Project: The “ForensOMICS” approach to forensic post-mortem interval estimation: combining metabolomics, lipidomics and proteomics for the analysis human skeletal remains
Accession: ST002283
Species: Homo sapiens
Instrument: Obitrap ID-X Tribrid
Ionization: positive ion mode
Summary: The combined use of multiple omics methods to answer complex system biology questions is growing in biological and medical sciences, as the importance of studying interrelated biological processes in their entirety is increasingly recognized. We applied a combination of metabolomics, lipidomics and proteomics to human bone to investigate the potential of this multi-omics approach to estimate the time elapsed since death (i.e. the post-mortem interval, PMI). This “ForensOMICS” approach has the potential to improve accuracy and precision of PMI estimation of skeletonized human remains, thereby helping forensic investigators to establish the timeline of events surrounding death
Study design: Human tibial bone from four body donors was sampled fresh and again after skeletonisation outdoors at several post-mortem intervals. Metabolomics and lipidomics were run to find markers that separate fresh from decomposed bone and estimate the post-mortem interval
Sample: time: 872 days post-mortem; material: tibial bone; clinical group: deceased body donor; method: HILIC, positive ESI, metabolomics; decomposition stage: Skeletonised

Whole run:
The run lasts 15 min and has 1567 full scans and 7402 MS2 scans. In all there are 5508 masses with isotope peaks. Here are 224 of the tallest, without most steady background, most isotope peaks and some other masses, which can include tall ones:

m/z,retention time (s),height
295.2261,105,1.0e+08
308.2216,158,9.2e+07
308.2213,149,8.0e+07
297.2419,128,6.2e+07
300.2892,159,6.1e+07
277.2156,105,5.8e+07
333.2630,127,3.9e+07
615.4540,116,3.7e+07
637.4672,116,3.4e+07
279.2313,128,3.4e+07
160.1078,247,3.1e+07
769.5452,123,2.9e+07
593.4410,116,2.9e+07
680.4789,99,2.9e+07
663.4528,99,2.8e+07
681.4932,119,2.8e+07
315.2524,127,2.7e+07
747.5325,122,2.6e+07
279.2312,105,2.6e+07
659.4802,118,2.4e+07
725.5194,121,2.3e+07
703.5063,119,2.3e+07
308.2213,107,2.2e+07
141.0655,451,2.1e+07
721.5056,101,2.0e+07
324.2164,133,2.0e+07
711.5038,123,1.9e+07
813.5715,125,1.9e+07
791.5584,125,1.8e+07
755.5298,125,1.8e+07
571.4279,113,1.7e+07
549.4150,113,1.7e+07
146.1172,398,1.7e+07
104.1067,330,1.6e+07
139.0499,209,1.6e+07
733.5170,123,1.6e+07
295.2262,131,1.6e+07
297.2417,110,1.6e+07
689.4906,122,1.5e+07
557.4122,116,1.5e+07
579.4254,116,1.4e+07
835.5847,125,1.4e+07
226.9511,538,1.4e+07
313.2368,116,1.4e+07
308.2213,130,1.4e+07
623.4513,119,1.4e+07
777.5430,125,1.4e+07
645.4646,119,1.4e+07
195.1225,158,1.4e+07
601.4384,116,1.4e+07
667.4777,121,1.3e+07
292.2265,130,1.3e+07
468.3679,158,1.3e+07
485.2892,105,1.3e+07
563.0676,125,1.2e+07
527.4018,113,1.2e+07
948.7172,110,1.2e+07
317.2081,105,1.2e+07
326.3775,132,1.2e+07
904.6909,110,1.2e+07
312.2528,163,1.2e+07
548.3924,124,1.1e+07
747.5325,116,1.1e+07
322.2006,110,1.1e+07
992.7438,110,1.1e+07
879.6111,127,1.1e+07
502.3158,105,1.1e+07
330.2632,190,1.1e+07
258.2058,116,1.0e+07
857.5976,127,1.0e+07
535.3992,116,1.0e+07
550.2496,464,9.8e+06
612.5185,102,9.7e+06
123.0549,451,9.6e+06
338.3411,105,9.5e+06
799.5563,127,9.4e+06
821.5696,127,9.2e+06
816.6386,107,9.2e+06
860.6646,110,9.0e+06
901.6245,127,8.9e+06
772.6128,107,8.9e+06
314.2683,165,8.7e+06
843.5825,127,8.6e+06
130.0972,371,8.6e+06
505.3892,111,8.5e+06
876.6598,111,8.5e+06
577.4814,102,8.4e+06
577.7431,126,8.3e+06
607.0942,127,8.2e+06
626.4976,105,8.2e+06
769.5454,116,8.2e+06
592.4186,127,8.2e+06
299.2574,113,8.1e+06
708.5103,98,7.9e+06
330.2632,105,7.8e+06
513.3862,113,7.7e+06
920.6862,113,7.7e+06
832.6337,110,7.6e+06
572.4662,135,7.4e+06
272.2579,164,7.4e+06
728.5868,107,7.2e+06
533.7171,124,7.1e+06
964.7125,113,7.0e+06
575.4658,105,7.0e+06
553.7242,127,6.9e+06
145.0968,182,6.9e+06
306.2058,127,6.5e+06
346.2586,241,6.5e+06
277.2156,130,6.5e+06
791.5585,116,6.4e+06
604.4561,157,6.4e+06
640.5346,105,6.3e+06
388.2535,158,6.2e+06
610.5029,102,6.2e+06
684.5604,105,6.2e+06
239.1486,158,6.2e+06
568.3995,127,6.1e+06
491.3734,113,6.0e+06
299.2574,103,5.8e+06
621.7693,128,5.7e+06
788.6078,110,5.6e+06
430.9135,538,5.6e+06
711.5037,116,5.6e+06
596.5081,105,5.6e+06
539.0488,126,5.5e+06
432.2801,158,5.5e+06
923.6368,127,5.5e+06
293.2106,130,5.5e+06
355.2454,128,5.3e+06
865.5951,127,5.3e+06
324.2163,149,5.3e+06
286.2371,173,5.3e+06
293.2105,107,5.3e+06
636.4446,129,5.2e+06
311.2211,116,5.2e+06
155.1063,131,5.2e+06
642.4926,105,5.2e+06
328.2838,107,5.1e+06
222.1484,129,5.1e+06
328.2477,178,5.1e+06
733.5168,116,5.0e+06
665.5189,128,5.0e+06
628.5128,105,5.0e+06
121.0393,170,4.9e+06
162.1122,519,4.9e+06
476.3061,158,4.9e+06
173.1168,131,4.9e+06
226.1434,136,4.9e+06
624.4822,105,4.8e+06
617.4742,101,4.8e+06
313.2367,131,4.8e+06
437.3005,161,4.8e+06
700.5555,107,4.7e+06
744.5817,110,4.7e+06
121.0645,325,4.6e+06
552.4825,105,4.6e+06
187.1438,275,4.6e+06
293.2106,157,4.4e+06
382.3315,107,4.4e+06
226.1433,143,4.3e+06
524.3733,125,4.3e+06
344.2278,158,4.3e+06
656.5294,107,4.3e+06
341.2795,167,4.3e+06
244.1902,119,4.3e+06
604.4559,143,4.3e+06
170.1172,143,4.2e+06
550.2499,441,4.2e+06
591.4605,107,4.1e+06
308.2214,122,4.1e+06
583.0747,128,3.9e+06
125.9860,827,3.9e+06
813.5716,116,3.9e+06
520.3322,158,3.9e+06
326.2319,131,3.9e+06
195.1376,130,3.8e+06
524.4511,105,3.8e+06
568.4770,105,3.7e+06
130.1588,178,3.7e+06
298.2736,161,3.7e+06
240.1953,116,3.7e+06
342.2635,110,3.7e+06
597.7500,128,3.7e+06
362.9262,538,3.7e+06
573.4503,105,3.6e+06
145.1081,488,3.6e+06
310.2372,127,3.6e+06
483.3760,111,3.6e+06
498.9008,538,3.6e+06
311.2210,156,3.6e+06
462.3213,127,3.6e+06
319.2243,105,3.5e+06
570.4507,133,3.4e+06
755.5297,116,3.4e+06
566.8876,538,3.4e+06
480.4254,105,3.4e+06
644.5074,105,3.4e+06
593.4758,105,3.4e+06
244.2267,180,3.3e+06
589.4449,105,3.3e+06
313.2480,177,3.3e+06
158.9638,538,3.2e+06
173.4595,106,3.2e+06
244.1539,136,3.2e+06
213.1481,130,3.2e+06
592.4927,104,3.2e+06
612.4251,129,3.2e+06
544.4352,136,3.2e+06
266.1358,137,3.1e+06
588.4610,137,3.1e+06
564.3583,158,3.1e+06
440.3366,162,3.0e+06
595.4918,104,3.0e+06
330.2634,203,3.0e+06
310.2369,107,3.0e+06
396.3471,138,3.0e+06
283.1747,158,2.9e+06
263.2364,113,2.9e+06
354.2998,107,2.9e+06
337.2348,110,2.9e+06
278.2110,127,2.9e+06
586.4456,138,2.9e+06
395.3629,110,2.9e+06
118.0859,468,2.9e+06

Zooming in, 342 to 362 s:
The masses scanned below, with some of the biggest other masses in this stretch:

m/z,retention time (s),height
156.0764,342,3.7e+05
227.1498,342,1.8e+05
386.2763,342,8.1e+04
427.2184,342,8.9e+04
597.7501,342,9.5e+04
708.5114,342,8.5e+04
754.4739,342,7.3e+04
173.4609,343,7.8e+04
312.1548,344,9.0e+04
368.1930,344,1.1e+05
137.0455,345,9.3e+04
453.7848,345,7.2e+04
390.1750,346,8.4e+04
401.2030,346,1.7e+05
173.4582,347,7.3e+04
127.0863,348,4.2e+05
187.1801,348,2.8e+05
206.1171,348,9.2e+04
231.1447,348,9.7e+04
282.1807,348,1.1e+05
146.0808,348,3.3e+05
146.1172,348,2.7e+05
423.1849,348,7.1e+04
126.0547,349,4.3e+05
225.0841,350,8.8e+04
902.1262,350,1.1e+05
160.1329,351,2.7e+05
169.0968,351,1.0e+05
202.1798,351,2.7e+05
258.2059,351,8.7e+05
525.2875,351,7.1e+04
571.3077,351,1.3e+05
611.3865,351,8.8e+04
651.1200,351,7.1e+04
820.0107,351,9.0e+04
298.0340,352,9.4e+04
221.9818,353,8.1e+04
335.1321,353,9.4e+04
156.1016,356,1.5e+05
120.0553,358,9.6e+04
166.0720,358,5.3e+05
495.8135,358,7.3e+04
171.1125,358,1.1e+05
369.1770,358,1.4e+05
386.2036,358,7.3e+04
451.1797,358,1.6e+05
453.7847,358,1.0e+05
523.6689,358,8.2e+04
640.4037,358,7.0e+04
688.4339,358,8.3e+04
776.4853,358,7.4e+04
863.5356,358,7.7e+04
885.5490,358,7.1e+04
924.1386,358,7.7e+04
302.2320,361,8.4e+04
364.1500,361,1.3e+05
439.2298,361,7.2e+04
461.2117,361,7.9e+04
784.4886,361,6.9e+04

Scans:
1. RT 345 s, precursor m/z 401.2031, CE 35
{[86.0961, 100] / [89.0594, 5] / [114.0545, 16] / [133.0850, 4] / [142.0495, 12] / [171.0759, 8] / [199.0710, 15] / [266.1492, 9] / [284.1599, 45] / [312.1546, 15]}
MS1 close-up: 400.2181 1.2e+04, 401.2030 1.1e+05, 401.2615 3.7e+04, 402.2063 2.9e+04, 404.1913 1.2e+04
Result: Candidate ion formulas, none certain: C17H29N4O7+, score 0.10. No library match.

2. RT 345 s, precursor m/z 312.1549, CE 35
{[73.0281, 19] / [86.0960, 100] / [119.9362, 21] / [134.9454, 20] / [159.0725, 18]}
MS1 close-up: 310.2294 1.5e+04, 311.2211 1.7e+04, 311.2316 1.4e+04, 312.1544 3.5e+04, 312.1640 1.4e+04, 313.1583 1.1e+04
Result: Ion formula probably C14H22N3O5+. Estimated probability 0.52.
Assigned peaks:
  m/z 73.0281 C3H5O2+
  m/z 86.0960 C5H12N+

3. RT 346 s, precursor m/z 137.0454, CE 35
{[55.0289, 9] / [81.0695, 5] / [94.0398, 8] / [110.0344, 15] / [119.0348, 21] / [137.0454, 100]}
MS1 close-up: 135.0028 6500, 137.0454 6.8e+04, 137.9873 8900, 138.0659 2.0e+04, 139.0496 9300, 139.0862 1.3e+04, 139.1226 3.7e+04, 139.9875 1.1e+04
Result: C5H5N4O+; most likely C5H4N4O as [M+H]+. No structure assigned. Estimated probability 0.90.
Assigned peaks:
  m/z 55.0289 C2H3N2+
  m/z 94.0398 C4H4N3+
  m/z 110.0344 C4H4N3O+
  m/z 119.0348 C5H3N4+
  m/z 137.0454 C5H5N4O+ precursor
Candidates for C5H4N4O [M+H]+, with the chance of each:
  Hypoxanthine, Oc1ncnc2nc[nH]c12, p=41%
  Allopurinol, Oc1ncnc2n[nH]cc12, p=16%
  other, p=43%

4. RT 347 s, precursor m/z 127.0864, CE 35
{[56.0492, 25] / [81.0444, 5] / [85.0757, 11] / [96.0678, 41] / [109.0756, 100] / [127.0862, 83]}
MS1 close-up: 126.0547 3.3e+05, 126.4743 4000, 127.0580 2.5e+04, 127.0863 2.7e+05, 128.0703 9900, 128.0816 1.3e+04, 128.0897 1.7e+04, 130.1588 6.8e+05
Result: Composition C6H11N2O+; not identified further. Estimated probability 1.00.
Assigned peaks:
  m/z 56.0492 C3H6N+
  m/z 81.0444 C4H5N2+
  m/z 85.0757 C4H9N2+
  m/z 109.0756 C6H9N2+
  m/z 127.0862 C6H11N2O+ precursor

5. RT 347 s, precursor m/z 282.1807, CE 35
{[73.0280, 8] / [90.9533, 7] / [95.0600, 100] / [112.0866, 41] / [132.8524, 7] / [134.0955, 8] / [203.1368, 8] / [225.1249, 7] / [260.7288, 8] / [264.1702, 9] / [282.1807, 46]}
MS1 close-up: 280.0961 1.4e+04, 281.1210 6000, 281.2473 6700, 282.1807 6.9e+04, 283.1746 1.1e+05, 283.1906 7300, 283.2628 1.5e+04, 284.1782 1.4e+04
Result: Ion formula probably C14H24N3O3+. Estimated probability 0.76.
Assigned peaks:
  m/z 73.0280 C3H5O2+
  m/z 95.0600 C5H7N2+
  m/z 112.0866 C5H10N3+
  m/z 134.0955 C9H12N+
  m/z 264.1702 C14H22N3O2+
  m/z 282.1807 C14H24N3O3+ precursor

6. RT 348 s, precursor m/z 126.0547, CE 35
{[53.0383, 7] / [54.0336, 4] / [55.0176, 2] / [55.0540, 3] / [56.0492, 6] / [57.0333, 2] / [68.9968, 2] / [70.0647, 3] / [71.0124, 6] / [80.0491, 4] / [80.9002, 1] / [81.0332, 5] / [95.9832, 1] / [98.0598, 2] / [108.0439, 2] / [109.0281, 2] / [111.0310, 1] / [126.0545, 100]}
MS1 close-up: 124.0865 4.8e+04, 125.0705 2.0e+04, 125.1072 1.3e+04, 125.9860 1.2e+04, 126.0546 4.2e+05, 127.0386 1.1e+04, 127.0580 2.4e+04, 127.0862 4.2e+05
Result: C6H8NO2+; most likely C6H7NO2 as [M+H]+. No structure assigned. Estimated probability 0.99.
Assigned peaks:
  m/z 53.0383 C4H5+
  m/z 54.0336 C3H4N+
  m/z 55.0176 C3H3O+
  m/z 55.0540 C4H7+
  m/z 56.0492 C3H6N+
  m/z 57.0333 C3H5O+
  m/z 68.9968 C3HO2+
  m/z 70.0647 C4H8N+
  m/z 71.0124 C3H3O2+
  m/z 80.0491 C5H6N+
  m/z 81.0332 C5H5O+
  m/z 98.0598 C5H8NO+
  m/z 108.0439 C6H6NO+
  m/z 109.0281 C6H5O2+
  m/z 111.0310 C5H5NO2+•
  m/z 126.0545 C6H8NO2+ precursor
Candidates for C6H7NO2 [M+H]+, with the chance of each:
  2-methyl-4H-1,4-oxazepin-5-one, CC1=CNC(=O)C=CO1, p=6%
  Cc1occc(=O)c1N (in silico), p=4%
  Cc1c(N)occc1=O (in silico), p=3%
  other, p=87%

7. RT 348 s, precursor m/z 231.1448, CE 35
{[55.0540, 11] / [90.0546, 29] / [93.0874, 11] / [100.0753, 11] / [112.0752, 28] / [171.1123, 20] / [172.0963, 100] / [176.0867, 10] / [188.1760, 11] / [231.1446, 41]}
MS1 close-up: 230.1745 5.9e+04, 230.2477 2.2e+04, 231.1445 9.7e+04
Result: C9H19N4O3+; most likely C9H18N4O3 as [M+H]+. No structure assigned. Estimated probability 0.98. Class: Carboxylic acids and derivatives.
Assigned peaks:
  m/z 55.0540 C4H7+
  m/z 90.0546 C3H8NO2+
  m/z 100.0753 C5H10NO+
  m/z 112.0752 C6H10NO+
  m/z 171.1123 C8H15N2O2+
  m/z 172.0963 C8H14NO3+
  m/z 231.1446 C9H19N4O3+ precursor
Candidates for C9H18N4O3 [M+H]+, with the chance of each:
  COC(=O)CNC(=O)CCCCN=C(N)N (in silico), p=9%
  NC(N)=NCCCCC(=O)NCCC(=O)O (in silico), p=8%
  other, p=83%

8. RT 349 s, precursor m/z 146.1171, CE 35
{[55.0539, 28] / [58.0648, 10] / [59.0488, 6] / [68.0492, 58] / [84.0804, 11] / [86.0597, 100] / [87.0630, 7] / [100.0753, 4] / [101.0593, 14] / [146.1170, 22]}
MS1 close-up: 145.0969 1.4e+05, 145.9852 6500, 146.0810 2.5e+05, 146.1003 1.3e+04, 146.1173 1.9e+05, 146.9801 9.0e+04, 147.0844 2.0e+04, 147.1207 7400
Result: Composition C7H16NO2+; not identified further. Estimated probability 1.00.
Assigned peaks:
  m/z 55.0539 C4H7+
  m/z 58.0648 C3H8N+
  m/z 59.0488 C3H7O+
  m/z 68.0492 C4H6N+
  m/z 84.0804 C5H10N+
  m/z 86.0597 C4H8NO+
  m/z 100.0753 C5H10NO+
  m/z 101.0593 C5H9O2+
  m/z 146.1170 C7H16NO2+ precursor

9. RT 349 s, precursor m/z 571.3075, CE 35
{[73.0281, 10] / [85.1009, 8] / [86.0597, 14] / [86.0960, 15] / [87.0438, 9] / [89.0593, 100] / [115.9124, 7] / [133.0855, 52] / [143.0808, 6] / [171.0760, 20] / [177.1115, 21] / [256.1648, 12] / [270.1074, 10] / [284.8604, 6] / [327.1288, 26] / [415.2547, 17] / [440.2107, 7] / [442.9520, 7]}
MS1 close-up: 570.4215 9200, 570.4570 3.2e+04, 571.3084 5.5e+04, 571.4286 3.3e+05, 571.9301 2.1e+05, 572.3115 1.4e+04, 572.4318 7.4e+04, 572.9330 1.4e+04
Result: No formula scored well. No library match. The spectrum may be mixed.

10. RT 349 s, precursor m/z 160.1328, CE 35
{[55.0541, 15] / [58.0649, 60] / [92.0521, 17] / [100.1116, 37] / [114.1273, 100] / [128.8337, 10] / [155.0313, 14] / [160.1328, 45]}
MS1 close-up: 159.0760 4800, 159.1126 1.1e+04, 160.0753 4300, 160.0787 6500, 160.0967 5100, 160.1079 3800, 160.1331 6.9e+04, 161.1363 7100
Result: Composition C8H18NO2+; not identified further. Estimated probability 1.00. Class: Carboxylic acids and derivatives.
Assigned peaks:
  m/z 55.0541 C4H7+
  m/z 58.0649 C3H8N+
  m/z 100.1116 C6H14N+
  m/z 114.1273 C7H16N+
  m/z 160.1328 C8H18NO2+ precursor

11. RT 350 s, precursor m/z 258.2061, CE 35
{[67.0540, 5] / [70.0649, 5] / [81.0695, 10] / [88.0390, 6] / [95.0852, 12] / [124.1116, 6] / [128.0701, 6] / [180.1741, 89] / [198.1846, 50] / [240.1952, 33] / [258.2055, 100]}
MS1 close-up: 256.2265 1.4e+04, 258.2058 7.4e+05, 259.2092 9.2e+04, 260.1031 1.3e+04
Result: C14H28NO3+; most likely C14H27NO3 as [M+H]+. No structure assigned. Estimated probability 0.96. Class: Carboxylic acids and derivatives.
Assigned peaks:
  m/z 67.0540 C5H7+
  m/z 70.0649 C4H8N+
  m/z 81.0695 C6H9+
  m/z 88.0390 C3H6NO2+
  m/z 95.0852 C7H11+
  m/z 124.1116 C8H14N+
  m/z 128.0701 C6H10NO2+
  m/z 180.1741 C12H22N+
  m/z 198.1846 C12H24NO+
  m/z 240.1952 C14H26NO2+
  m/z 258.2055 C14H28NO3+ precursor

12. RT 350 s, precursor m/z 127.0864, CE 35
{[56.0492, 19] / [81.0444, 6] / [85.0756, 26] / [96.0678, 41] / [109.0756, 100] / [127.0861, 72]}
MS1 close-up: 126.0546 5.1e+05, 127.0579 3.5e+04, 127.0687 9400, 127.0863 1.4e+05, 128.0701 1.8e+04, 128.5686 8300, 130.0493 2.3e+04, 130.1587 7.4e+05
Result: Composition C6H11N2O+; not identified further. Estimated probability 1.00.
Assigned peaks:
  m/z 56.0492 C3H6N+
  m/z 81.0444 C4H5N2+
  m/z 85.0756 C4H9N2+
  m/z 109.0756 C6H9N2+
  m/z 127.0861 C6H11N2O+ precursor

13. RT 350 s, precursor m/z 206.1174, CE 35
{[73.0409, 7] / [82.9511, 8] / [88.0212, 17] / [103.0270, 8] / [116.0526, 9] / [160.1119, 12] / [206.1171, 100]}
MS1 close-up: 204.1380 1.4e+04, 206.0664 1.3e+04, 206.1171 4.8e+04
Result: Composition C12H16NO2+; not identified further. This scan alone may not settle the call.

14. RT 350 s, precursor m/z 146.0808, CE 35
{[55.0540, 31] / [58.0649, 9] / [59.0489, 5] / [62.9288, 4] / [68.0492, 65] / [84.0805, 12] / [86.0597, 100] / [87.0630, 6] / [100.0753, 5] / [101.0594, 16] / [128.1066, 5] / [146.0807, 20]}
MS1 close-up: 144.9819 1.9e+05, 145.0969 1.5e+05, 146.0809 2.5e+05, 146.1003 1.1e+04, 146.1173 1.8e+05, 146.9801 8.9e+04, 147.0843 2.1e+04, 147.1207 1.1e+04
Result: C6H12NO3+; most likely C6H11NO3 as [M+H]+. No structure assigned. Estimated probability 0.98.
Assigned peaks:
  m/z 55.0540 C4H7+
  m/z 58.0649 C3H8N+
  m/z 59.0489 C3H7O+
  m/z 68.0492 C4H6N+
  m/z 84.0805 C5H10N+
  m/z 86.0597 C4H8NO+
  m/z 100.0753 C5H10NO+
  m/z 101.0594 C5H9O2+
  m/z 146.0807 C6H12NO3+ precursor
Candidates for C6H11NO3 [M+H]+, with the chance of each:
  COC(=O)C1CC(O)CN1, p=43%
  other, p=57%

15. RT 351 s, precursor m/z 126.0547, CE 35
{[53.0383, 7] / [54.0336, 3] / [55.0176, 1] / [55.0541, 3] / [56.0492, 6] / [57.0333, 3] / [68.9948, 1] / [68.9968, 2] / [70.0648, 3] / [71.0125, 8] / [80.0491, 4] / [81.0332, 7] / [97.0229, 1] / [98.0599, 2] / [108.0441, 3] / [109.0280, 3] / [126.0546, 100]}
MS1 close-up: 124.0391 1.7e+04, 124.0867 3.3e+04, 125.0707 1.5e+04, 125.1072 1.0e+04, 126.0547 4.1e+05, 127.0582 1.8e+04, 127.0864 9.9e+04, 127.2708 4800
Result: Composition C6H8NO2+; not identified further. May be an in-source fragment. Estimated probability 1.00.
Assigned peaks:
  m/z 53.0383 C4H5+
  m/z 54.0336 C3H4N+
  m/z 55.0176 C3H3O+
  m/z 55.0541 C4H7+
  m/z 56.0492 C3H6N+
  m/z 57.0333 C3H5O+
  m/z 68.9968 C3HO2+
  m/z 70.0648 C4H8N+
  m/z 71.0125 C3H3O2+
  m/z 80.0491 C5H6N+
  m/z 81.0332 C5H5O+
  m/z 98.0599 C5H8NO+
  m/z 108.0441 C6H6NO+
  m/z 109.0280 C6H5O2+
  m/z 126.0546 C6H8NO2+ precursor

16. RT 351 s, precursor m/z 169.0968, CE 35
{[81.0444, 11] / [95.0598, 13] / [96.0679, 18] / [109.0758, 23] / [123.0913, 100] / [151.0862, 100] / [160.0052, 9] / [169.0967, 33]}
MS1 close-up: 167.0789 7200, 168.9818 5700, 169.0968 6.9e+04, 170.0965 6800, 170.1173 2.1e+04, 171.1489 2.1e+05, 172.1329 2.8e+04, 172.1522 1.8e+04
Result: Composition C8H13N2O2+; not identified further. Estimated probability 1.00.
Assigned peaks:
  m/z 81.0444 C4H5N2+
  m/z 95.0598 C5H7N2+
  m/z 109.0758 C6H9N2+
  m/z 123.0913 C7H11N2+
  m/z 151.0862 C8H11N2O+
  m/z 169.0967 C8H13N2O2+ precursor

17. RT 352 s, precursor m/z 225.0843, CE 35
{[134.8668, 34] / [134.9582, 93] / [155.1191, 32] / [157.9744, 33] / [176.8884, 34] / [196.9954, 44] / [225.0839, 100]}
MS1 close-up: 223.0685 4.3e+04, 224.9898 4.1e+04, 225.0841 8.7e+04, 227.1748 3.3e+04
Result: Composition C8H14N2NaO4+; not identified further. This ion alone may not settle the call. Some main peaks are unassigned, so the spectrum may be mixed.

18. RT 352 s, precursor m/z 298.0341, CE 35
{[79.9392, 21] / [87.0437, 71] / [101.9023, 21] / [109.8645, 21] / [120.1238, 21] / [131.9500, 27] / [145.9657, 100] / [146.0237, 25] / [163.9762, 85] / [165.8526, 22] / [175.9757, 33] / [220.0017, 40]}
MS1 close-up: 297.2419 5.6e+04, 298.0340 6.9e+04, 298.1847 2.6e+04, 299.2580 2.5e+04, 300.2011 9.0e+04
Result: Likely inorganic or metal-containing ion. Estimated probability 0.80.

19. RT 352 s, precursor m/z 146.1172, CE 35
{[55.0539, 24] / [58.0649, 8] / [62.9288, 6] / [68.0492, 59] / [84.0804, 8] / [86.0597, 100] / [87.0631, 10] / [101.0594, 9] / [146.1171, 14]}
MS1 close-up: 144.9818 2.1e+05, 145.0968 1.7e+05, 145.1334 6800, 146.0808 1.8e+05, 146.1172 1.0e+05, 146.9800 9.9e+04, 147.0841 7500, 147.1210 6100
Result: Composition C7H16NO2+; not identified further. Estimated probability 1.00.
Assigned peaks:
  m/z 55.0539 C4H7+
  m/z 58.0649 C3H8N+
  m/z 68.0492 C4H6N+
  m/z 84.0804 C5H10N+
  m/z 86.0597 C4H8NO+
  m/z 101.0594 C5H9O2+
  m/z 146.1171 C7H16NO2+ precursor

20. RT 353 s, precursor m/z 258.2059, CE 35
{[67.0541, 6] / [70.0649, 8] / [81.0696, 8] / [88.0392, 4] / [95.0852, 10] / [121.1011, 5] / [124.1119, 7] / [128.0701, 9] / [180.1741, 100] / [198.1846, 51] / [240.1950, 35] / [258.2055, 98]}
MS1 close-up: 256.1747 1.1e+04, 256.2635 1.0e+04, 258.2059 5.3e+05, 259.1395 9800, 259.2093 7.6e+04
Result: C14H28NO3+; most likely C14H27NO3 as [M+H]+. No structure assigned. Estimated probability 0.96. Class: Carboxylic acids and derivatives.
Assigned peaks:
  m/z 67.0541 C5H7+
  m/z 70.0649 C4H8N+
  m/z 81.0696 C6H9+
  m/z 88.0392 C3H6NO2+
  m/z 95.0852 C7H11+
  m/z 121.1011 C9H13+
  m/z 124.1119 C8H14N+
  m/z 128.0701 C6H10NO2+
  m/z 180.1741 C12H22N+
  m/z 198.1846 C12H24NO+
  m/z 240.1950 C14H26NO2+
  m/z 258.2055 C14H28NO3+ precursor

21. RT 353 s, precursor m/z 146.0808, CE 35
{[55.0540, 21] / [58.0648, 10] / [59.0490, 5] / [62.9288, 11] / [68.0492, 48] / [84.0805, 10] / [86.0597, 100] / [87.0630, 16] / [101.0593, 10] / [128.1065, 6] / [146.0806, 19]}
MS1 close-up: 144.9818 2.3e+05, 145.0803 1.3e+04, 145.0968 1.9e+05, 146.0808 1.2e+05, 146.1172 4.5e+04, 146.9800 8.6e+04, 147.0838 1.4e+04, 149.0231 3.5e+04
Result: C6H12NO3+; most likely C6H11NO3 as [M+H]+. No structure assigned. Estimated probability 0.98.
Assigned peaks:
  m/z 55.0540 C4H7+
  m/z 58.0648 C3H8N+
  m/z 59.0490 C3H7O+
  m/z 68.0492 C4H6N+
  m/z 84.0805 C5H10N+
  m/z 86.0597 C4H8NO+
  m/z 101.0593 C5H9O2+
  m/z 146.0806 C6H12NO3+ precursor
Candidates for C6H11NO3 [M+H]+, with the chance of each:
  COC(=O)C1CC(O)CN1, p=43%
  other, p=57%

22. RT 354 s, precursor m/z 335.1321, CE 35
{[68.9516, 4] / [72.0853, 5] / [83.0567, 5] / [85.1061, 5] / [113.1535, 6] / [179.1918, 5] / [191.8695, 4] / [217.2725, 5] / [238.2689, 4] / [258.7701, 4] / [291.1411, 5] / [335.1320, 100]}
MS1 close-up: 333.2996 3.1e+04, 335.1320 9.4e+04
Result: Ion formula probably C13H20N4NaO5+. This scan alone may not settle the call.

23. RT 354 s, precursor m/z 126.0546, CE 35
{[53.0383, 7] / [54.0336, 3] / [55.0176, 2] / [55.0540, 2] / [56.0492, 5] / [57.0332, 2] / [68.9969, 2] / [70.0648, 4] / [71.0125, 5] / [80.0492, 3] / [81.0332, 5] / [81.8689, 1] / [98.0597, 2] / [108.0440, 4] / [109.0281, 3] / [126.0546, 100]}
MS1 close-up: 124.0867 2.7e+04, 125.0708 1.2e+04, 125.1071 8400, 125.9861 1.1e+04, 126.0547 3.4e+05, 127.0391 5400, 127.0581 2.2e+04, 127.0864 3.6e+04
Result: Composition C6H8NO2+; not identified further. May be an in-source fragment. Estimated probability 1.00.
Assigned peaks:
  m/z 53.0383 C4H5+
  m/z 54.0336 C3H4N+
  m/z 55.0176 C3H3O+
  m/z 55.0540 C4H7+
  m/z 56.0492 C3H6N+
  m/z 57.0332 C3H5O+
  m/z 68.9969 C3HO2+
  m/z 70.0648 C4H8N+
  m/z 71.0125 C3H3O2+
  m/z 80.0492 C5H6N+
  m/z 81.0332 C5H5O+
  m/z 98.0597 C5H8NO+
  m/z 108.0440 C6H6NO+
  m/z 109.0281 C6H5O2+
  m/z 126.0546 C6H8NO2+ precursor

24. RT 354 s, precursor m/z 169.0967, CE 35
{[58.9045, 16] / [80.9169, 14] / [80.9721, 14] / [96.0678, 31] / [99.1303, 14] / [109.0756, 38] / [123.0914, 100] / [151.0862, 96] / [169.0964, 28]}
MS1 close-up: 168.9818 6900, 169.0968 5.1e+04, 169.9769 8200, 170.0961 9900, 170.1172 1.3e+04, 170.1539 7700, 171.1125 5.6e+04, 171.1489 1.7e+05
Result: C8H13N2O2+; most likely C8H12N2O2 as [M+H]+. No structure assigned. Estimated probability 0.97.
Assigned peaks:
  m/z 109.0756 C6H9N2+
  m/z 123.0914 C7H11N2+
  m/z 151.0862 C8H11N2O+
  m/z 169.0964 C8H13N2O2+ precursor
Candidates for C8H12N2O2 [M+H]+, with the chance of each:
  4-(1-methylimidazol-4-yl)butanoic acid, Cn1cnc(CCCC(=O)O)c1, p=16%
  4-(1-methylimidazol-2-yl)butanoic acid, Cn1ccnc1CCCC(=O)O, p=9%
  other, p=75%

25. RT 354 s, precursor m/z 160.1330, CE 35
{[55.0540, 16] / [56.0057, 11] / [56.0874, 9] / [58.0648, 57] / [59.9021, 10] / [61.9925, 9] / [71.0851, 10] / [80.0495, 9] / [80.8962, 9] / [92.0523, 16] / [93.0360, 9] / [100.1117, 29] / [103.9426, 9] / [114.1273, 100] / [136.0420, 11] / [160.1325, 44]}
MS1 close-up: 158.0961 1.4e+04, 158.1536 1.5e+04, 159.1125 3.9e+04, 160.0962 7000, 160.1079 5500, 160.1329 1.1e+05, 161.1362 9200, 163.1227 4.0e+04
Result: Composition C8H18NO2+; not identified further. Estimated probability 1.00. Class: Carboxylic acids and derivatives.
Assigned peaks:
  m/z 55.0540 C4H7+
  m/z 58.0648 C3H8N+
  m/z 71.0851 C5H11+
  m/z 80.0495 C5H6N+
  m/z 100.1117 C6H14N+
  m/z 114.1273 C7H16N+
  m/z 160.1325 C8H18NO2+ precursor

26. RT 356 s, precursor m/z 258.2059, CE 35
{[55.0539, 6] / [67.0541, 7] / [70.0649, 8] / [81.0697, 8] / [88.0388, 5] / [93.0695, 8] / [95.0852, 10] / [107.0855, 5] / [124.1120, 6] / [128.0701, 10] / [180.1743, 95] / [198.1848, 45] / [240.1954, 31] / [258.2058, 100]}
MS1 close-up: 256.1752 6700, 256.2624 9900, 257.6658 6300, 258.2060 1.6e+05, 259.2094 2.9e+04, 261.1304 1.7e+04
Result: C14H28NO3+; most likely C14H27NO3 as [M+H]+. No structure assigned. Estimated probability 0.97. Class: Carboxylic acids and derivatives.
Assigned peaks:
  m/z 55.0539 C4H7+
  m/z 67.0541 C5H7+
  m/z 70.0649 C4H8N+
  m/z 81.0697 C6H9+
  m/z 88.0388 C3H6NO2+
  m/z 93.0695 C7H9+
  m/z 95.0852 C7H11+
  m/z 107.0855 C8H11+
  m/z 124.1120 C8H14N+
  m/z 128.0701 C6H10NO2+
  m/z 180.1743 C12H22N+
  m/z 198.1848 C12H24NO+
  m/z 240.1954 C14H26NO2+
  m/z 258.2058 C14H28NO3+ precursor

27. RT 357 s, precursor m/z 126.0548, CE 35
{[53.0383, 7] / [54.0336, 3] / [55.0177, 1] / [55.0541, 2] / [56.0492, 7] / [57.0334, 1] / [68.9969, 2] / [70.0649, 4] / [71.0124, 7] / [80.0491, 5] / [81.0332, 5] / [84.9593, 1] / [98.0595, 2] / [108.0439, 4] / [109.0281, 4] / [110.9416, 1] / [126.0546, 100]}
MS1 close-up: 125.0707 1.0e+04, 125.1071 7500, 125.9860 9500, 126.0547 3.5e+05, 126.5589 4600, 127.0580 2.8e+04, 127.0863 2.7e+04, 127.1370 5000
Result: Composition C6H8NO2+; not identified further. May be an in-source fragment. Estimated probability 1.00.
Assigned peaks:
  m/z 53.0383 C4H5+
  m/z 54.0336 C3H4N+
  m/z 55.0177 C3H3O+
  m/z 55.0541 C4H7+
  m/z 56.0492 C3H6N+
  m/z 57.0334 C3H5O+
  m/z 68.9969 C3HO2+
  m/z 70.0649 C4H8N+
  m/z 71.0124 C3H3O2+
  m/z 80.0491 C5H6N+
  m/z 81.0332 C5H5O+
  m/z 98.0595 C5H8NO+
  m/z 108.0439 C6H6NO+
  m/z 109.0281 C6H5O2+
  m/z 126.0546 C6H8NO2+ precursor

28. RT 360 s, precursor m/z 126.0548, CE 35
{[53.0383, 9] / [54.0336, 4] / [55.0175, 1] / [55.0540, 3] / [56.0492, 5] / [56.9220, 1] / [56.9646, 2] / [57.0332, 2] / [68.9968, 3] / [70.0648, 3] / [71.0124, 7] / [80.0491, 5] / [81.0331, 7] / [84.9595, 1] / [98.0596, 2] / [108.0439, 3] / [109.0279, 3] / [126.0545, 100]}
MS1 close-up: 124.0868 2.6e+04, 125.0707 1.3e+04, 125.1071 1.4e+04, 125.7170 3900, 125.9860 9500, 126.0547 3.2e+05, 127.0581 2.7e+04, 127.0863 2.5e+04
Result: Composition C6H8NO2+; not identified further. May be an in-source fragment. Estimated probability 1.00.
Assigned peaks:
  m/z 53.0383 C4H5+
  m/z 54.0336 C3H4N+
  m/z 55.0175 C3H3O+
  m/z 55.0540 C4H7+
  m/z 56.0492 C3H6N+
  m/z 57.0332 C3H5O+
  m/z 68.9968 C3HO2+
  m/z 70.0648 C4H8N+
  m/z 71.0124 C3H3O2+
  m/z 80.0491 C5H6N+
  m/z 81.0331 C5H5O+
  m/z 98.0596 C5H8NO+
  m/z 108.0439 C6H6NO+
  m/z 109.0279 C6H5O2+
  m/z 126.0545 C6H8NO2+ precursor

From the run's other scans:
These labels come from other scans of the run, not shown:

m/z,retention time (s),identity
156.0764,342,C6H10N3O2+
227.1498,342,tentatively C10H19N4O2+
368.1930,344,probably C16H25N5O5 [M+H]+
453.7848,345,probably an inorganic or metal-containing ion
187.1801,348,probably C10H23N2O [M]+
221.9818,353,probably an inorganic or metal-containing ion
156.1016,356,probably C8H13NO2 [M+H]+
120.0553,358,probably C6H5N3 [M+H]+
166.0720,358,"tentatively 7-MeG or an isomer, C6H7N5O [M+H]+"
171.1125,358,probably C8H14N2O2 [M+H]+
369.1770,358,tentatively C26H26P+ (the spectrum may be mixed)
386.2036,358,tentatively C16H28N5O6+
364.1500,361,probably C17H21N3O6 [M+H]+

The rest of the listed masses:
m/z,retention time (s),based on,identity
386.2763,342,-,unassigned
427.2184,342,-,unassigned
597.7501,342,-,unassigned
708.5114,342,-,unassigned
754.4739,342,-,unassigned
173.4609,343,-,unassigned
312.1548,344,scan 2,tentatively C14H22N3O5+
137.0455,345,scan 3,probably C5H4N4O [M+H]+
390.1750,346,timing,probably [M+Na]+ of the molecule that gives 368.1930 (C16H25N5O5)
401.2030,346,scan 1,unassigned
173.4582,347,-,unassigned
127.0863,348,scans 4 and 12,C6H11N2O+
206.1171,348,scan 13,probably C12H16NO2+
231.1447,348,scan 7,probably C9H18N4O3 [M+H]+
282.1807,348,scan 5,tentatively C14H24N3O3+
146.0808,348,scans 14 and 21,probably C6H11NO3 [M+H]+
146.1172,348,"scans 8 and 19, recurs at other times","C7H16NO2+ (perhaps background, or a peak's tail)"
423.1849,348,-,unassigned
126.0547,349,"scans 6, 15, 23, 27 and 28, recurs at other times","probably C6H7NO2 [M+H]+ (perhaps background, or a peak's tail)"
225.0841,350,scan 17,probably C8H14N2NaO4+ (the spectrum may be mixed)
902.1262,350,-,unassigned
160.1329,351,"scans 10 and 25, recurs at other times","C8H18NO2+ (perhaps background, or a peak's tail)"
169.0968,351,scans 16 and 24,probably C8H12N2O2 [M+H]+
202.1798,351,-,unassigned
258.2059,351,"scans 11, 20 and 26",probably C14H27NO3 [M+H]+
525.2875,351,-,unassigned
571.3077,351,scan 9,unassigned
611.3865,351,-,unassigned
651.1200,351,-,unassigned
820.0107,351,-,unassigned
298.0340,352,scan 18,probably an inorganic or metal-containing ion
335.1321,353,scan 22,tentatively C13H20N4NaO5+
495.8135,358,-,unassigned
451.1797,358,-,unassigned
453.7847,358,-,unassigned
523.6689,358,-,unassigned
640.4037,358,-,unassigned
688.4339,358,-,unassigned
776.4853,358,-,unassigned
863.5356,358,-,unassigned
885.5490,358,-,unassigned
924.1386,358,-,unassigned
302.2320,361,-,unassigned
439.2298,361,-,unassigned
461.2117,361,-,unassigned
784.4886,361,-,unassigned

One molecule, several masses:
- At 344 s, 2 masses probably come from one molecule, C16H25N5O5: 368.1930 [M+H]+ and 390.1750 [M+Na]+.